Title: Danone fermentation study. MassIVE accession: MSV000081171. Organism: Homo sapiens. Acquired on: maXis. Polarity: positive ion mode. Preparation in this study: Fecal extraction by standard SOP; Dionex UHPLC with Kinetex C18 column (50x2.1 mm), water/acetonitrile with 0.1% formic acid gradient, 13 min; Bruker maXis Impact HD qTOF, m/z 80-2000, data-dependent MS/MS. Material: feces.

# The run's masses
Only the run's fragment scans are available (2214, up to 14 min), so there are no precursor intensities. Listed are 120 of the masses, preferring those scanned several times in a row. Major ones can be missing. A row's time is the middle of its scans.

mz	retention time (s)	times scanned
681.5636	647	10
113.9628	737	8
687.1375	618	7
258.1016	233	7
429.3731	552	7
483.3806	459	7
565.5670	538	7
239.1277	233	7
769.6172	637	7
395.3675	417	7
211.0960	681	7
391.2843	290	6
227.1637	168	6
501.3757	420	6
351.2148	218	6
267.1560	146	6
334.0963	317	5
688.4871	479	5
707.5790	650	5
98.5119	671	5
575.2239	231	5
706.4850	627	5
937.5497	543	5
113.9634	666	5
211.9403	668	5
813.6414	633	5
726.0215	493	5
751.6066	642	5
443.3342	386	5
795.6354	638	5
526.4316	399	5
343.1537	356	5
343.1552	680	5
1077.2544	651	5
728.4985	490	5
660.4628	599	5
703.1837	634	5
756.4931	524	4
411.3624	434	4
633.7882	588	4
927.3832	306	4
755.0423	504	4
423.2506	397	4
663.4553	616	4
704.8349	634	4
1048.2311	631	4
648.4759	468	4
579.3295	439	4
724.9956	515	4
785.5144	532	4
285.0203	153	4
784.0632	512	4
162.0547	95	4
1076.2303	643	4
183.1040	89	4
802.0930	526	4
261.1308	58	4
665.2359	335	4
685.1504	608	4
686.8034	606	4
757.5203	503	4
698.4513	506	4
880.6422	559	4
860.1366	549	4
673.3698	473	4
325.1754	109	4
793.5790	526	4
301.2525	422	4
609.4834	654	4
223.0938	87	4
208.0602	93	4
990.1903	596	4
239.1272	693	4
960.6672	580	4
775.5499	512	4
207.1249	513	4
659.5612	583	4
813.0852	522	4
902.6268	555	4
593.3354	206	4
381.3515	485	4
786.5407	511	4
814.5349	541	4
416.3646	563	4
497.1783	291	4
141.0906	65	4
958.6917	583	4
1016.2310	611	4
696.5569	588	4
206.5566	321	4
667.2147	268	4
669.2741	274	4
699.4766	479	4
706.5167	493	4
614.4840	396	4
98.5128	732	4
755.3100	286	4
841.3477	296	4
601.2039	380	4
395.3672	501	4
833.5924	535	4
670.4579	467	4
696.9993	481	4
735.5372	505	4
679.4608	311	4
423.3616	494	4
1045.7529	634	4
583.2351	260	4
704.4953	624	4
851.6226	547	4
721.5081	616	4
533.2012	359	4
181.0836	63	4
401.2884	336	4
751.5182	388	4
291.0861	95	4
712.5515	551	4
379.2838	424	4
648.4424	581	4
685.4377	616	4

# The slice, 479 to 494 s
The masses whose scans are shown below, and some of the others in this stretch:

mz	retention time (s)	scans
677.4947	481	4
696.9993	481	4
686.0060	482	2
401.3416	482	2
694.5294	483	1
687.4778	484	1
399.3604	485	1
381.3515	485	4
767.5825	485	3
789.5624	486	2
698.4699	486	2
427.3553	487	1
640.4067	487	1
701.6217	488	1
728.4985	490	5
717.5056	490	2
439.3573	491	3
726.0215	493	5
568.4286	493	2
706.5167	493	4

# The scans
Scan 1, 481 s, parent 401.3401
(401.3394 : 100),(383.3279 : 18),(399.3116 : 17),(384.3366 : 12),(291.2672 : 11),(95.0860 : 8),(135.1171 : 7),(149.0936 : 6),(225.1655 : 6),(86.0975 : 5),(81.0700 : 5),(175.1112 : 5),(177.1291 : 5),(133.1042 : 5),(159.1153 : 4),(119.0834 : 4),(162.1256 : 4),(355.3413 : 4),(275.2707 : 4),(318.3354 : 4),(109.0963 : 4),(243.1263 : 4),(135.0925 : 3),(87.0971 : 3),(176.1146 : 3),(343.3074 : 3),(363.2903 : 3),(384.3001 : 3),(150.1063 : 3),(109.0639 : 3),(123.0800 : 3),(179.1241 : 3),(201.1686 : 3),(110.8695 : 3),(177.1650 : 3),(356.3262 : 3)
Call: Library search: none. No confident formula. Mass differences fit H2O to 383.3279. Low-mass fragments fit 135.1171 C10H15+, 95.0860 C7H11+, 81.0700 C6H9+.

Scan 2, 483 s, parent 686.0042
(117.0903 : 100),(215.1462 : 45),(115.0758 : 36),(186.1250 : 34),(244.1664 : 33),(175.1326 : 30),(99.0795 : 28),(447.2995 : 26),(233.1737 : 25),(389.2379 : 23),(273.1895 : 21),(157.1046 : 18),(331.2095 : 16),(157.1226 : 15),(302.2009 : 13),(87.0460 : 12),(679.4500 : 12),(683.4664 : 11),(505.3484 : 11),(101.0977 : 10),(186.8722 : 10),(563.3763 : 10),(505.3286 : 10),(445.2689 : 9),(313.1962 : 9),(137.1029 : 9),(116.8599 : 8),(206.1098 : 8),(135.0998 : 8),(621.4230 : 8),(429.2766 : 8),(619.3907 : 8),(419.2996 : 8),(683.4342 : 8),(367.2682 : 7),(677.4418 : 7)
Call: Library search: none. No confident formula. Low-mass fragments fit 157.1226 C9H17O2+, 115.0758 C6H11O2+.

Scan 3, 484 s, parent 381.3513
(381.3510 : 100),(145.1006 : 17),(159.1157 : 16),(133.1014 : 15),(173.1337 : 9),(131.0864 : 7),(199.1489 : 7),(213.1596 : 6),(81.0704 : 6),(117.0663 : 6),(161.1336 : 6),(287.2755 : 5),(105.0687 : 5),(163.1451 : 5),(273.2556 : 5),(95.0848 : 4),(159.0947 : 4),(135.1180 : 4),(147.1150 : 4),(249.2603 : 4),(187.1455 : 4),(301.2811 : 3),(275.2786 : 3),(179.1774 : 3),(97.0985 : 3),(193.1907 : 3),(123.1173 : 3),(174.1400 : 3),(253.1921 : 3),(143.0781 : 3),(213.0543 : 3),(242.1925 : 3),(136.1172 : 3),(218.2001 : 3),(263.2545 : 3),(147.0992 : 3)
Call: Ion formula probably C28H45+.

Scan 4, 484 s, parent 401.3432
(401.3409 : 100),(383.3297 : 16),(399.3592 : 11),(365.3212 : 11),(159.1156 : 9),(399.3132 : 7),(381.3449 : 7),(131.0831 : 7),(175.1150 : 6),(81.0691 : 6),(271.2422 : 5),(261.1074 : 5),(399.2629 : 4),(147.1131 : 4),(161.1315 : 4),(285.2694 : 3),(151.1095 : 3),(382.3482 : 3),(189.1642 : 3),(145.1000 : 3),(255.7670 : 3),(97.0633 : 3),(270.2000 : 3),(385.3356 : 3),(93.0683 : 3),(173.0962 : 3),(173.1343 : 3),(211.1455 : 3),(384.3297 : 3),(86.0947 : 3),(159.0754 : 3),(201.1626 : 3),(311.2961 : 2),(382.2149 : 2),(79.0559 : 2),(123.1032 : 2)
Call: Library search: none. No confident formula. Mass differences fit 2 H2O to 365.3212. Low-mass fragments fit 161.1315 C12H17+, 159.1156 C12H15+, 159.0754 C6H11N2O3+, 145.1000 C11H13+, 81.0691 C6H9+.

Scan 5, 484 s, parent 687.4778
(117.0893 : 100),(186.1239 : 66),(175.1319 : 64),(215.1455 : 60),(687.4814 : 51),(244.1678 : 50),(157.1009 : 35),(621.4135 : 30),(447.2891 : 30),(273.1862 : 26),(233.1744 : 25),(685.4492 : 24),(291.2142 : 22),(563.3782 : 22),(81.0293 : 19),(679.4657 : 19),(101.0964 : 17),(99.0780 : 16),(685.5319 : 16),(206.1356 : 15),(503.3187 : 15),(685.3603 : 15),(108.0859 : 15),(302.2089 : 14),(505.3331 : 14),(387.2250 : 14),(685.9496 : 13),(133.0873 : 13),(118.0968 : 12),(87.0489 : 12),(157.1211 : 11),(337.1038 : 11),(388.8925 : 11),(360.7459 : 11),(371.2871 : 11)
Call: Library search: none. No confident formula. Low-mass fragments fit 157.1009 C12H13+, 118.0968 C4H12N3O+, 101.0964 C6H13O+.

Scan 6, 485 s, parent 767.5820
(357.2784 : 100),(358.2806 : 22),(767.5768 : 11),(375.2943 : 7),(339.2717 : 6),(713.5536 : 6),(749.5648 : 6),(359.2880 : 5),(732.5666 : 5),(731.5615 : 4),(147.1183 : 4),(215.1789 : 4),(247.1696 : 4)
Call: [M+H]+ of C48H78O7; a weak lead is CC(CCC(=O)OC(=O)CCC(C)C1CCC2C3C(O)CC4CC(O)CCC4(C)C3CCC12C)C1CCC2C3C(O)CC4CC(O)CCC4(C)C3CCC12C or something close to it. This scan alone may not settle the call. Estimated probability 0.69.
Assigned peaks:
  357.2784 C24H37O2+
  731.5615 C48H75O5+
  767.5768 C48H79O7+ precursor

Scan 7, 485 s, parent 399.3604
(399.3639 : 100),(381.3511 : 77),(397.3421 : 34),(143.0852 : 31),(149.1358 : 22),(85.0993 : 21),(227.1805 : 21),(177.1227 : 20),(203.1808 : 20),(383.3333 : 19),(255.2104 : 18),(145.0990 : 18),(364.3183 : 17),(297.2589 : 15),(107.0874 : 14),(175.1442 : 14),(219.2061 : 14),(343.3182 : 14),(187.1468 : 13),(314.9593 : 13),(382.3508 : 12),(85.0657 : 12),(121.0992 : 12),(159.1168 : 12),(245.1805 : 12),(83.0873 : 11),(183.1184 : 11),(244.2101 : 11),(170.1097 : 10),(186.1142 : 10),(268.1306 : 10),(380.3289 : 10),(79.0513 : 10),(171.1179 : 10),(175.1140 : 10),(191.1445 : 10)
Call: Ion formula probably C28H47O+.

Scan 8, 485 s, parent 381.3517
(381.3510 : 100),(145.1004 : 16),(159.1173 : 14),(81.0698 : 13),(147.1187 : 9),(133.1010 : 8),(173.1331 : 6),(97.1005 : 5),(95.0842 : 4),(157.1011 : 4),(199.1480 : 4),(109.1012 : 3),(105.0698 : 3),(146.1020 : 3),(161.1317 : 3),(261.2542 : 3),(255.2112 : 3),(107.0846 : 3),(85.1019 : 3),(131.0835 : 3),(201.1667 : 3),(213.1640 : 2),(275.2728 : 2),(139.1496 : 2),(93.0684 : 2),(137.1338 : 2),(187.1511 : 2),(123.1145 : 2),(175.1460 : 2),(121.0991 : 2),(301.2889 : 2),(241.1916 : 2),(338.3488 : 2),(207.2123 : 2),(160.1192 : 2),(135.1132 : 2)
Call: Likely formula C28H48O2 ([M+H-2H2O]+, ion C28H45+). Estimated probability 0.79.
Chance of each structure for C28H48O2 [M+H-2H2O]+:
  CC(C)C(C)CCC(C)C1CCC2C3C(O)C=C4CC(O)CCC4(C)C3CCC12C: 0.10
  something else: 0.90
Assigned peaks:
  81.0698 C6H9+
  85.1019 C6H13+
  97.1005 C7H13+
  105.0698 C8H9+
  107.0846 C8H11+
  109.1012 C8H13+
  133.1010 C10H13+
  145.1004 C11H13+
  157.1011 C12H13+
  159.1173 C12H15+
  161.1317 C12H17+
  173.1331 C13H17+
  199.1480 C15H19+
  213.1640 C16H21+
  255.2112 C19H27+
  275.2728 C20H35+
  301.2889 C22H37+
  381.3510 C28H45+ precursor

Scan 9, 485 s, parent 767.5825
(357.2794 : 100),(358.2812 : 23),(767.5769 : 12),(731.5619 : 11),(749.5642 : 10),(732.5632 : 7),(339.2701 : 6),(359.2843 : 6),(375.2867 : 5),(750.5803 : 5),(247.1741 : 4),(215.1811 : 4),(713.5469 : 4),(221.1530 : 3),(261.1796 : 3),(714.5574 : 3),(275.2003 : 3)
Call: Likely formula C48H78O7 ([M+H]+, ion C48H79O7+). Estimated probability 0.87.
Chance of each structure for C48H78O7 [M+H]+:
  CC(CCC(=O)OC1CCC2(C)C(C1)CC(O)C1C2CCC2(C)C(C(C)CCC(=O)O)CCC12)C1CCC2C3C(O)CC4CC(O)CCC4(C)C3CCC12C: 0.12
  CC(CCC(=O)OC1CCC2(C)C(CCC3C2CC(O)C2(C)C(C(C)CCC(=O)O)CCC32)C1)C1CCC2C3CCC4CC(O)CCC4(C)C3CC(O)C12C: 0.08
  CC(CCC(=O)O)C1CCC2C3C(O)CC4CC(OC(=O)CCC(C)C5CCC6C7CCC8CC(O)CCC8(C)C7CC(O)C56C)CCC4(C)C3CCC12C: 0.03
  CC(CCC(=O)OC1CCC2(C)C(C1)CC(O)C1C2CCC2(C)C(C(C)CCC(=O)O)CCC12)C1CCC2C3CC(O)C4CC(O)CCC4(C)C3CCC12C: 0.03
  CC(CCC(=O)OC1CC2CC(O)CCC2(C)C2CCC3(C)C(C(C)CCC(=O)O)CCC3C12)C1CCC2C3C(O)CC4CC(O)CCC4(C)C3CCC12C: 0.03
  something else: 0.71
Assigned peaks:
  357.2794 C24H37O2+
  375.2867 C24H39O3+
  713.5469 C48H73O4+
  731.5619 C48H75O5+
  767.5769 C48H79O7+ precursor

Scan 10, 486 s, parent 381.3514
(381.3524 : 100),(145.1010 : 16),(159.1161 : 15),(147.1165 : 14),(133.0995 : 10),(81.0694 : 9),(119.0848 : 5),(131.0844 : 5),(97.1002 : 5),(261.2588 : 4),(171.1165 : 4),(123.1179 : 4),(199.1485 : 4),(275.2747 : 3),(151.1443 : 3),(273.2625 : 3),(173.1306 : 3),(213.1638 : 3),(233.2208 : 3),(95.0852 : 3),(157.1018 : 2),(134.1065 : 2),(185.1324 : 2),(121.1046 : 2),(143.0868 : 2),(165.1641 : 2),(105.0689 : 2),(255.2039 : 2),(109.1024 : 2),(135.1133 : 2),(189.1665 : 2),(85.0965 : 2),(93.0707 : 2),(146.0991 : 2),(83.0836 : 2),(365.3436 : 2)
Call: Ion formula probably C28H45+. This scan alone may not settle the call. Estimated probability 0.82.
Assigned peaks:
  81.0694 C6H9+
  95.0852 C7H11+
  97.1002 C7H13+
  105.0689 C8H9+
  119.0848 C9H11+
  131.0844 C10H11+
  145.1010 C11H13+
  147.1165 C11H15+
  157.1018 C12H13+
  159.1161 C12H15+
  165.1641 C12H21+
  171.1165 C13H15+
  185.1324 C14H17+
  199.1485 C15H19+
  213.1638 C16H21+
  381.3524 C28H45+ precursor

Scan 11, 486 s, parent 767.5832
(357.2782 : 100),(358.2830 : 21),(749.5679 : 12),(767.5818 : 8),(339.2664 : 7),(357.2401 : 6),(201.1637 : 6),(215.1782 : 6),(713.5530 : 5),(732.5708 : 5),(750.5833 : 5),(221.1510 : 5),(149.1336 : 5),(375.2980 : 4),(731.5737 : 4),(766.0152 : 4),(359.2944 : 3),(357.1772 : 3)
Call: Likely formula C48H78O7 ([M+H]+, ion C48H79O7+). Estimated probability 0.90.
Chance of each structure for C48H78O7 [M+H]+:
  CC(CCC(=O)OC1CCC2(C)C(CCC3C2CC(O)C2(C)C(C(C)CCC(=O)O)CCC32)C1)C1CCC2C3CCC4CC(O)CCC4(C)C3CC(O)C12C: 0.07
  CC(CCC(=O)OC1CCC2(C)C(C1)CC(O)C1C2CCC2(C)C(C(C)CCC(=O)O)CCC12)C1CCC2C3C(O)CC4CC(O)CCC4(C)C3CCC12C: 0.07
  CC(CCC(=O)O)C1CCC2C3C(O)CC4CC(OC(=O)CCC(C)C5CCC6C7CCC8CC(O)CCC8(C)C7CC(O)C56C)CCC4(C)C3CCC12C: 0.03
  something else: 0.83
Assigned peaks:
  201.1637 C15H21+
  215.1782 C16H23+
  339.2664 C24H35O+
  357.2401 C23H33O3+
  357.2782 C24H37O2+
  749.5679 C48H77O6+
  767.5818 C48H79O7+ precursor

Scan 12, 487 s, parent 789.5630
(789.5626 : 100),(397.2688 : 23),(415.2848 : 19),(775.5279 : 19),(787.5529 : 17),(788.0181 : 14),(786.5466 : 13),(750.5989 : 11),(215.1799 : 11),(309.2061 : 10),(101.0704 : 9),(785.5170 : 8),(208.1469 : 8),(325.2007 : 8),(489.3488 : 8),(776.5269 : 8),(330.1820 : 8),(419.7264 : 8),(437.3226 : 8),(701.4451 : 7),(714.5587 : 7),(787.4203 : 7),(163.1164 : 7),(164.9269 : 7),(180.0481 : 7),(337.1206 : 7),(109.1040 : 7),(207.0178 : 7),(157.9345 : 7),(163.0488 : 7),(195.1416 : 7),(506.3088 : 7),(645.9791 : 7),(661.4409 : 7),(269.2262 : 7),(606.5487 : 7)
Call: Comes out with scan 6, and together they fit one molecule, C48H78O7, as [M+H]+ there and [M+Na]+ here. So this ion is probably C48H78NaO7+.

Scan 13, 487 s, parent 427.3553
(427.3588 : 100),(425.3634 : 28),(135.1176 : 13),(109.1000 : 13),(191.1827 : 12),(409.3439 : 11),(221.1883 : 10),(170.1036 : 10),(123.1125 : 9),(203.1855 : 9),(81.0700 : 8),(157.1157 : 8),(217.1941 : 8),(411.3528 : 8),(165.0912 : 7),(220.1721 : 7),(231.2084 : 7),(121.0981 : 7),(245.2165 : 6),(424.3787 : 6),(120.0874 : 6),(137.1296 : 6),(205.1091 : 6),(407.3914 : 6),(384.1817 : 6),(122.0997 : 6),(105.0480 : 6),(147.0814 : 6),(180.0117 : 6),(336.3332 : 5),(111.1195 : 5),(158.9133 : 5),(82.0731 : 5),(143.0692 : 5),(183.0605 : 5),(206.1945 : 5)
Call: Ion formula probably C29H47O2+. This scan alone may not settle the call.

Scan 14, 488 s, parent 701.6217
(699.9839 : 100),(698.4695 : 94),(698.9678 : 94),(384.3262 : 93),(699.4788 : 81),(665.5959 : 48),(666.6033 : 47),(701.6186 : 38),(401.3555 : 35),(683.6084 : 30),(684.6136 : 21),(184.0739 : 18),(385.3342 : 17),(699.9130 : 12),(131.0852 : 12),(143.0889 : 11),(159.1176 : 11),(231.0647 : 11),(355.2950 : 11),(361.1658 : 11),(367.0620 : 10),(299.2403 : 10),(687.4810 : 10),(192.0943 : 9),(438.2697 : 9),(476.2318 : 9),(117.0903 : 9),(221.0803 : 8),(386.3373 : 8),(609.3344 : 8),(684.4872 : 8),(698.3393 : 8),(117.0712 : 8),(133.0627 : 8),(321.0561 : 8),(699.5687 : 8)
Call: Ion formula probably C44H81N2O4+.

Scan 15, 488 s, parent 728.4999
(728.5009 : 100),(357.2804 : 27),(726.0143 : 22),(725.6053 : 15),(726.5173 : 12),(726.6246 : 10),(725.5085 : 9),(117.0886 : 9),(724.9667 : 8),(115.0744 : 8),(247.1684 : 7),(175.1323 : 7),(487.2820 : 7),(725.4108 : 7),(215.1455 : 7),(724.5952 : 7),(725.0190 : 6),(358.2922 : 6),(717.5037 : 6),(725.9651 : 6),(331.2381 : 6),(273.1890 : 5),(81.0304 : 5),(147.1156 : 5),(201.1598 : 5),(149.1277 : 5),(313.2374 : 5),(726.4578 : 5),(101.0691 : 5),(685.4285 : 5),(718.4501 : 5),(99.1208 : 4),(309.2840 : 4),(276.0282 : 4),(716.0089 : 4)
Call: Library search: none. No confident formula. Low-mass fragments fit 149.1277 C6H17N2O2+, 147.1156 C11H15+.

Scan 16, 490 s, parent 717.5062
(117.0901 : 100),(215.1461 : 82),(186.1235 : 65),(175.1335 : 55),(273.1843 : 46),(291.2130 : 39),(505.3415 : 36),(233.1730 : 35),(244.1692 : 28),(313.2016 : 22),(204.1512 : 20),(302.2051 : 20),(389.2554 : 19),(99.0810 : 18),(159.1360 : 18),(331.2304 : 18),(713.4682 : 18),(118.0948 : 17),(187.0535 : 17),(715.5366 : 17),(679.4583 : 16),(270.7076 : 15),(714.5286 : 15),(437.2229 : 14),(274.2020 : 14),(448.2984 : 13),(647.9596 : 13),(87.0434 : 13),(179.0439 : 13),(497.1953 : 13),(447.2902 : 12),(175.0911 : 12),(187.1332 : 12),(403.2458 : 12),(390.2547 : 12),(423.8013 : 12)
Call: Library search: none. No confident formula. Low-mass fragments fit 99.0810 C6H11O+, 87.0434 C4H7O2+.

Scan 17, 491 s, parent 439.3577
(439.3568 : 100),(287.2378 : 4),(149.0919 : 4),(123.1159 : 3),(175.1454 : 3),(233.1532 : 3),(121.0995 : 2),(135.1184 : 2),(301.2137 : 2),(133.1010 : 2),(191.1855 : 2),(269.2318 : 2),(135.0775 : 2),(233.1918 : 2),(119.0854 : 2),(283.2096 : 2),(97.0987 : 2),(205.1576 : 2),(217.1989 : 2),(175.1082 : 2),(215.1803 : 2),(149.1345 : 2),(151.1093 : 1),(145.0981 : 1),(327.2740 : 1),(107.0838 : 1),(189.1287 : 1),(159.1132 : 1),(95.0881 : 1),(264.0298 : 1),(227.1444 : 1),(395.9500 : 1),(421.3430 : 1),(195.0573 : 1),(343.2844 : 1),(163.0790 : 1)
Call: Composition C30H47O2+; not identified further.

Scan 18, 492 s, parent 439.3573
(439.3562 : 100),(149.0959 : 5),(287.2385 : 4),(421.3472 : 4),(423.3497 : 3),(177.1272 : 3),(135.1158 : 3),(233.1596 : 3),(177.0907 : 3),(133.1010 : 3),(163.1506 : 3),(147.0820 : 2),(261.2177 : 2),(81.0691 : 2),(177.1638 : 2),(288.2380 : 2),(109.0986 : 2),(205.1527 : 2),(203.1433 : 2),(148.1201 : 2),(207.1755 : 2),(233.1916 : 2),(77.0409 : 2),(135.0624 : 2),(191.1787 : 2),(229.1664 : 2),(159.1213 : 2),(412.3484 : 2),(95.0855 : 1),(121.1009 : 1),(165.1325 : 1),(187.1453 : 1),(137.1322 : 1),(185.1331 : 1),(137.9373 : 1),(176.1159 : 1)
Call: Composition C30H47O2+; not identified further.

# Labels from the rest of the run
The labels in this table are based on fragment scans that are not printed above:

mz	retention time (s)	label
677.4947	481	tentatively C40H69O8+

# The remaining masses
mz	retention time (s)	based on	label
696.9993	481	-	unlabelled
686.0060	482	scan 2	unlabelled
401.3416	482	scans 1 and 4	unlabelled
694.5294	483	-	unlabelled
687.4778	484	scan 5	unlabelled
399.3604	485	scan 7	tentatively C28H47O+
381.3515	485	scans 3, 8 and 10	probably C28H48O2 [M+H-2H2O]+
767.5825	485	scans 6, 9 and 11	tentatively CC(CCC(=O)OC(=O)CCC(C)C1CCC2C3C(O)CC4CC(O)CCC4(C)C3CCC12C)C1CCC2C3C(O)CC4CC(O)CCC4(C)C3CCC12C or an isomer, C48H78O7 [M+H]+
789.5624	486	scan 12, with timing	probably [M+Na]+ of the molecule that gives 767.5825 (C48H78O7)
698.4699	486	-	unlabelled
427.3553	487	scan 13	tentatively C29H47O2+
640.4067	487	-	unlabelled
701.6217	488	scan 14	tentatively C44H81N2O4+
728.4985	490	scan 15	unlabelled
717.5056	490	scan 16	unlabelled
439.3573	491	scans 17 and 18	probably C30H47O2+
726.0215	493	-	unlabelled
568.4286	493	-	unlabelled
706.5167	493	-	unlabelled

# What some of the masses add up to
- At 485 s, 2 masses probably come from one molecule, tentatively CC(CCC(=O)OC(=O)CCC(C)C1CCC2C3C(O)CC4CC(O)CCC4(C)C3CCC12C)C1CCC2C3C(O)CC4CC(O)CCC4(C)C3CCC12C or an isomer (C48H78O7): 767.5825 [M+H]+ and 789.5624 [M+Na]+.